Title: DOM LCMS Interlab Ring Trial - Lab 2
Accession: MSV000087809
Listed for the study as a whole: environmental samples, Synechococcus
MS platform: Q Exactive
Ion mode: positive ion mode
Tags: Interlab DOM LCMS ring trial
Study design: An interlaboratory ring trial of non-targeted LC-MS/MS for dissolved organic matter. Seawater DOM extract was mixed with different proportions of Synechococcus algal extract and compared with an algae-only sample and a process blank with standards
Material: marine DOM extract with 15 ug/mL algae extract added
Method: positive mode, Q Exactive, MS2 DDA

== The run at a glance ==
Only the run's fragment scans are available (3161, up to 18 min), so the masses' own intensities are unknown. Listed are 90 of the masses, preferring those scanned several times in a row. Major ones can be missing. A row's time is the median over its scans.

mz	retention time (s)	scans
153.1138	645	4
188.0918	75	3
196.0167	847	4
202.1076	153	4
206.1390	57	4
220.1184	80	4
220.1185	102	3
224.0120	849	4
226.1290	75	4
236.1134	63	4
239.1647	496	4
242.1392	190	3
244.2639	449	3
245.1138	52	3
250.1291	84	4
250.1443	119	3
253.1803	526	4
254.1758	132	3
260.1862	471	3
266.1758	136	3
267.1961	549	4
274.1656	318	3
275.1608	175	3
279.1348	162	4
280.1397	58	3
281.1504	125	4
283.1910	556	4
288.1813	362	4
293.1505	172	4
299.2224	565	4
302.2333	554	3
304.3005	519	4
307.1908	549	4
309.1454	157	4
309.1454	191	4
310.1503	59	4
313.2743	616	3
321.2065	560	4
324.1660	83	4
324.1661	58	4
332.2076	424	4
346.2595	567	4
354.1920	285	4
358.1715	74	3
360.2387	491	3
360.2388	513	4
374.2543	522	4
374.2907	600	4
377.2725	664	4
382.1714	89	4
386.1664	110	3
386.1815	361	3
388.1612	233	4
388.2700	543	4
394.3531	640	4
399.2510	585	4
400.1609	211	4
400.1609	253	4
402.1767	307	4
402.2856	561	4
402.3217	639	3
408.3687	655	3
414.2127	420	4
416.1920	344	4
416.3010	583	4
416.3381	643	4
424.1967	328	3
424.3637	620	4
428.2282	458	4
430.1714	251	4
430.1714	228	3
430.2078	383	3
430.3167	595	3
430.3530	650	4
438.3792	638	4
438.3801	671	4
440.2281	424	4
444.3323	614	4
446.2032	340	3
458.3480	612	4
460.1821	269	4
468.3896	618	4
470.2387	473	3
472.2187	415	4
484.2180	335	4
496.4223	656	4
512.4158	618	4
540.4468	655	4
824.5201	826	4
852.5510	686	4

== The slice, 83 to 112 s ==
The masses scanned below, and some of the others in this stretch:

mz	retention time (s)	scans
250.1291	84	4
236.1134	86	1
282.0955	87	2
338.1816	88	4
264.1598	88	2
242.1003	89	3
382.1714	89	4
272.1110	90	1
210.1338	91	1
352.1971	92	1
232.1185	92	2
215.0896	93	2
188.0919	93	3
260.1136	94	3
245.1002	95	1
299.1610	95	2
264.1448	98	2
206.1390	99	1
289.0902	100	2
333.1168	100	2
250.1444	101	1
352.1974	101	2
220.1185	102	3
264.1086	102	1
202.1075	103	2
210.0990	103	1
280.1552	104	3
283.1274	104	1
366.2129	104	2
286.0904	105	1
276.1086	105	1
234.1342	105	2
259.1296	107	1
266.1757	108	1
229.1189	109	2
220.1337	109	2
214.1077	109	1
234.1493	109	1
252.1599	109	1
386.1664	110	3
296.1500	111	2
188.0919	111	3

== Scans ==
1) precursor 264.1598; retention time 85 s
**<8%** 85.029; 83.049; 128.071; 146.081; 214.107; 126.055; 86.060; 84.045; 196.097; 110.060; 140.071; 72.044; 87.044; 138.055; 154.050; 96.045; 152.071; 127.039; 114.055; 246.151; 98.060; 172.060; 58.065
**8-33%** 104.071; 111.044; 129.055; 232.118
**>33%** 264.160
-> Peaks explained: 129.055 C6H9O3+, 128.071 C6H10NO2+, 111.044 C6H7O2+, 104.071 C4H10NO2+, 85.029 C4H5O2+, 83.049 C5H7O+. Ion formula C15H22NO3+; adduct and structure open. Estimated probability 1.00.

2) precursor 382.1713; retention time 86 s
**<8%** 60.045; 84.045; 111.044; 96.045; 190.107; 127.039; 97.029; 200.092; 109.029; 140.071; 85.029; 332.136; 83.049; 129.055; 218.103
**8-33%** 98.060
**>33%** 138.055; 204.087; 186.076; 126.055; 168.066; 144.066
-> Assigned product ions: 204.087 C8H14NO5+, 186.076 C8H12NO4+, 168.066 C8H10NO3+, 144.066 C6H10NO3+, 138.055 C7H8NO2+, 126.055 C6H8NO2+. Likely formula C15H27NO10 ([M+H]+, ion C15H28NO10+). Estimated probability 0.99. Class: Organooxygen compounds.

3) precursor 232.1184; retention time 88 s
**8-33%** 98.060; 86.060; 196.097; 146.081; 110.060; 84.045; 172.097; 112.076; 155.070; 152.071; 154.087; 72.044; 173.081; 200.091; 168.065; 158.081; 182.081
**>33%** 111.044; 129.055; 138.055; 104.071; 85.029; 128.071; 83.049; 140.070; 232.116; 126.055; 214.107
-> Peaks explained: 138.055 C7H8NO2+, 129.055 C6H9O3+, 128.071 C6H10NO2+, 111.044 C6H7O2+, 104.071 C4H10NO2+, 85.029 C4H5O2+. Ion formula C10H18NO5+; adduct and structure open. Estimated probability 1.00.

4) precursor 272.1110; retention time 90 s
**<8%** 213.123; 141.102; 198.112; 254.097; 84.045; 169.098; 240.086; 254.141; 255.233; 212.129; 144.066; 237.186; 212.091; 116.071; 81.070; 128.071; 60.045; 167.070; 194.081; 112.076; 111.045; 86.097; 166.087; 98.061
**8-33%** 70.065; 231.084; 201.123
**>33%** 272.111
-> Likely formula C10H19NO6 ([M+Na]+, ion C10H19NNaO6+). Estimated probability 0.92. Class: Organooxygen compounds. Another ion of the same compound would help confirm this.

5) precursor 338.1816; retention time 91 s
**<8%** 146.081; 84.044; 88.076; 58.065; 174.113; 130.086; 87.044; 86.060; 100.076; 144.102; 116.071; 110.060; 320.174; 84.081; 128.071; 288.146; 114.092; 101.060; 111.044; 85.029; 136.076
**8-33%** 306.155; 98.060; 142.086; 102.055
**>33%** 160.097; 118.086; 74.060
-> Fragment formulas: 160.097 C7H14NO3+, 118.086 C5H12NO2+, 74.060 C3H8NO+. Ion formula C14H28NO8+; adduct and structure open. Estimated probability 1.00.

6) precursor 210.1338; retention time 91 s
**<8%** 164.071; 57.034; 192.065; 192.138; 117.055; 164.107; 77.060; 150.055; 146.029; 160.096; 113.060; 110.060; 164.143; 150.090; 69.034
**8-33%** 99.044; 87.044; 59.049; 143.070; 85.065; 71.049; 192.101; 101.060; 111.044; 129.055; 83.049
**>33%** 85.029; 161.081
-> Ion formula C8H20NO5+; adduct and structure open. Estimated probability 1.00.

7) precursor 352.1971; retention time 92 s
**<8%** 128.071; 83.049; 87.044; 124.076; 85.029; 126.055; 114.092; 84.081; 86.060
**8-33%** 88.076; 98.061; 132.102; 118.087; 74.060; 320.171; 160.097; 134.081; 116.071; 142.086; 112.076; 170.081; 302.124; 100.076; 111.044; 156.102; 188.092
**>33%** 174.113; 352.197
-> Fragments: 174.113 C8H16NO3+, 88.076 C4H10NO+. Likely formula C15H29NO8 ([M+H]+, ion C15H30NO8+). Estimated probability 0.96.

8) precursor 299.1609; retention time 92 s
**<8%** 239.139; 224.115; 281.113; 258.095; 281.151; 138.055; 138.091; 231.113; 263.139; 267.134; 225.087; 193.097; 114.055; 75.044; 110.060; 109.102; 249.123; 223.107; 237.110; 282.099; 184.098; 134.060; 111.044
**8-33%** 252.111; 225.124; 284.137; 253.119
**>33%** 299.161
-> Assigned product ions: 281.151 C14H21N2O4+, 253.119 C12H17N2O4+, 239.139 C12H19N2O3+, 225.124 C11H17N2O3+, 138.091 C8H12NO+, 138.055 C7H8NO2+. Likely formula C14H22N2O5 ([M+H]+, ion C14H23N2O5+). Estimated probability 0.96. Class: Carboxylic acids and derivatives.

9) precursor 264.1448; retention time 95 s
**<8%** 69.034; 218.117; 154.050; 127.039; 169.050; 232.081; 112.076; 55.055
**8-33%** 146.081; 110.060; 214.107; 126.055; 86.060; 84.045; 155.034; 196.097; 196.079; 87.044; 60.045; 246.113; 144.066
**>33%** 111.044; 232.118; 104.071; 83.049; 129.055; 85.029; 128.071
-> Fragment formulas: 232.118 C10H18NO5+, 111.044 C6H7O2+, 104.071 C4H10NO2+, 83.049 C5H7O+. Likely formula C11H21NO6 ([M+H]+, ion C11H22NO6+). Estimated probability 0.97. Class: Organooxygen compounds.

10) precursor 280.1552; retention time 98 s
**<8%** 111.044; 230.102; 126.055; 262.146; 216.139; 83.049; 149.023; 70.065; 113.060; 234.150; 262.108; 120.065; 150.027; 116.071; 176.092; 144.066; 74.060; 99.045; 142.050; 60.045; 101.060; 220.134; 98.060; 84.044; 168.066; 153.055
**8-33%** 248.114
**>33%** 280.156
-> Fragment formulas: 216.139 C14H18NO+, 126.055 C6H8NO2+, 111.044 C6H7O2+. Best ion formula, uncertain: C15H22NO4+. Estimated probability 0.87.

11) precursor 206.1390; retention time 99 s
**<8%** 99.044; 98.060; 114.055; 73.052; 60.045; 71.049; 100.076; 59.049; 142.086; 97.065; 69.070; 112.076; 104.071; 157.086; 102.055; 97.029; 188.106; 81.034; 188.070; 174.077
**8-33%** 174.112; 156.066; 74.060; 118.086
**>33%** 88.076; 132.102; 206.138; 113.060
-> Fragment formulas: 132.102 C6H14NO2+, 88.076 C4H10NO+. Ion formula C9H20NO4+; adduct and structure open. Estimated probability 0.99.

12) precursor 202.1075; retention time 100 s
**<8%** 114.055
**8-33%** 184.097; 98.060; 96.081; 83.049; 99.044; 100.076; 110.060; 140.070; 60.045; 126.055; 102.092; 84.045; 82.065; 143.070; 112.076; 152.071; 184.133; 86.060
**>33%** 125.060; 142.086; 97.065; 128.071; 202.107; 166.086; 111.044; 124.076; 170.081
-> Assigned product ions: 142.086 C7H12NO2+, 125.060 C7H9O2+, 97.065 C6H9O+. Ion formula C9H16NO4+; adduct and structure open. Possibly formed in the source. Estimated probability 1.00.

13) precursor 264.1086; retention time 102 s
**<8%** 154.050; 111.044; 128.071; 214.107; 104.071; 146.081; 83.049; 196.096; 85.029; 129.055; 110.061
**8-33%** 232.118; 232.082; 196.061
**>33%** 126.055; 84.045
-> Peaks explained: 232.082 C9H14NO6+, 196.061 C9H10NO4+, 126.055 C6H8NO2+, 84.045 C4H6NO+. Likely formula C10H17NO7 ([M+H]+, ion C10H18NO7+). Estimated probability 0.90.

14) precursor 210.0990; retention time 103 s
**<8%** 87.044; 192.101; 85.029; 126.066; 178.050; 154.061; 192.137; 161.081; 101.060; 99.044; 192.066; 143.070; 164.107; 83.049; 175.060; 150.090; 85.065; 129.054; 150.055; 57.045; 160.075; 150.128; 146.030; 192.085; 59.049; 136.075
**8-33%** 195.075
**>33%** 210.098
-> Fragments: 87.044 C4H7O2+, 85.029 C4H5O2+. Likely formula C8H11N5O2 ([M+H]+, ion C8H12N5O2+). Estimated probability 0.93.

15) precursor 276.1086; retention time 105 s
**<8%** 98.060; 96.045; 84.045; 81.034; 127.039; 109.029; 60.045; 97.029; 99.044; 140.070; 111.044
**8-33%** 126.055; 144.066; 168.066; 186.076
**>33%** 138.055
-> Fragments: 138.055 C7H8NO2+, 126.055 C6H8NO2+. Ion formula C11H18NO7+; adduct and structure open. Estimated probability 1.00.

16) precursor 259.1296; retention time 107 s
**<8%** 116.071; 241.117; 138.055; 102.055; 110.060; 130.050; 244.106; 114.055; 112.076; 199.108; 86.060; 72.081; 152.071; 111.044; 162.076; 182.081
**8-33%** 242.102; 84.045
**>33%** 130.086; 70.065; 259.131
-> Assigned ions: 130.086 C6H12NO2+, 70.065 C4H8N+. Likely formula C11H18N2O5 ([M+H]+, ion C11H19N2O5+). Estimated probability 0.96.
Chance of each structure for C11H18N2O5 [M+H]+: COC(=O)C1CCCN1C(=O)CCC(N)C(=O)O (in silico) (0.14) | other (0.86)

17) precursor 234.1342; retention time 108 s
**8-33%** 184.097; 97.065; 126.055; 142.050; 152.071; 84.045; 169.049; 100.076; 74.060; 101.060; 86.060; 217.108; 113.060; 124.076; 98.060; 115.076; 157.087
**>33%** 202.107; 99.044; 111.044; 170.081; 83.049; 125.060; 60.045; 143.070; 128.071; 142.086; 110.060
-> Fragment formulas: 202.107 C9H16NO4+, 170.081 C8H12NO3+, 111.044 C6H7O2+, 99.044 C5H7O2+. Ion formula C10H20NO5+; adduct and structure open. Estimated probability 1.00.

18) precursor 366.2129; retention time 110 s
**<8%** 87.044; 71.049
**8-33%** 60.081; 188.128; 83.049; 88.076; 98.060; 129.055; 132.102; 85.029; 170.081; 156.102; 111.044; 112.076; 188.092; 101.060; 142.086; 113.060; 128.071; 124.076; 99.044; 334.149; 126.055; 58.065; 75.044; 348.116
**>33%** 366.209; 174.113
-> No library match. Candidate ion formulas, none certain: C16H32NO8+, score 0.89. Assuming C16H32NO8+: peaks explained: 188.128 C9H18NO3+, 174.113 C8H16NO3+, 83.049 C5H7O+.

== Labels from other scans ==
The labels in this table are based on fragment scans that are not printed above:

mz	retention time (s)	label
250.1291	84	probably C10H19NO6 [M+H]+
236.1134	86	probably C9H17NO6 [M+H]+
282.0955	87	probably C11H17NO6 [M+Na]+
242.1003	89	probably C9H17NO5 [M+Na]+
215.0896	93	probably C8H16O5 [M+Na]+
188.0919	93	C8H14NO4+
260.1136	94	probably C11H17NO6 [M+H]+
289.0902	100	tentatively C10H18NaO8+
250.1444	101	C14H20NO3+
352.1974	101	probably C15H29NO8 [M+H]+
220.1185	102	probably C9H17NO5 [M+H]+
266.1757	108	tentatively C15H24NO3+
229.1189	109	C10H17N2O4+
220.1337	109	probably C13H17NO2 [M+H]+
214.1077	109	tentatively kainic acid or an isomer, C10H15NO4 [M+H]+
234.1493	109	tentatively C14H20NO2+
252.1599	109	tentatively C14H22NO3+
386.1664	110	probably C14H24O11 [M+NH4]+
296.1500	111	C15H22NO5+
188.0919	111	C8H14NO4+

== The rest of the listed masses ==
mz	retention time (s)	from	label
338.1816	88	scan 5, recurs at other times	C14H28NO8+ (perhaps background, or a peak's tail)
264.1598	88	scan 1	C15H22NO3+
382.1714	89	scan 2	probably C15H27NO10 [M+H]+
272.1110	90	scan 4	probably C10H19NO6 [M+Na]+
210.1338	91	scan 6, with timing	probably [M+NH4]+ of the molecule that gives 215.0896 (C8H16O5)
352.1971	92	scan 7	probably C15H29NO8 [M+H]+
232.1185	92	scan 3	C10H18NO5+
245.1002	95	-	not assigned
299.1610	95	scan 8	probably C14H22N2O5 [M+H]+
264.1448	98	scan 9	probably C11H21NO6 [M+H]+
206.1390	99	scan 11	C9H20NO4+
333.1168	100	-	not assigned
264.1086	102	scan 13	probably C10H17NO7 [M+H]+
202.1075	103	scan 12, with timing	probably [M+H-H2O]+ of the molecule that gives 220.1185 (C9H17NO5)
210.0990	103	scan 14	probably C8H11N5O2 [M+H]+
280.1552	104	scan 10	tentatively C15H22NO4+
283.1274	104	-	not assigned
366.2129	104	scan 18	not assigned
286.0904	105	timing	probably [M+Na]+ of the molecule that gives 264.1086 (C10H17NO7)
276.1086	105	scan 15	C11H18NO7+
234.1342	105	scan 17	C10H20NO5+
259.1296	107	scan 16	probably C11H18N2O5 [M+H]+

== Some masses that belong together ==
- At 93 s, 2 masses probably come from one molecule, C8H16O5: 215.0896 [M+Na]+ and 210.1338 [M+NH4]+.
- At 102 s, 2 masses probably come from one molecule, C9H17NO5: 220.1185 [M+H]+ and 202.1075 [M+H-H2O]+.
- At 102 s, 2 masses probably come from one molecule, C10H17NO7: 264.1086 [M+H]+ and 286.0904 [M+Na]+.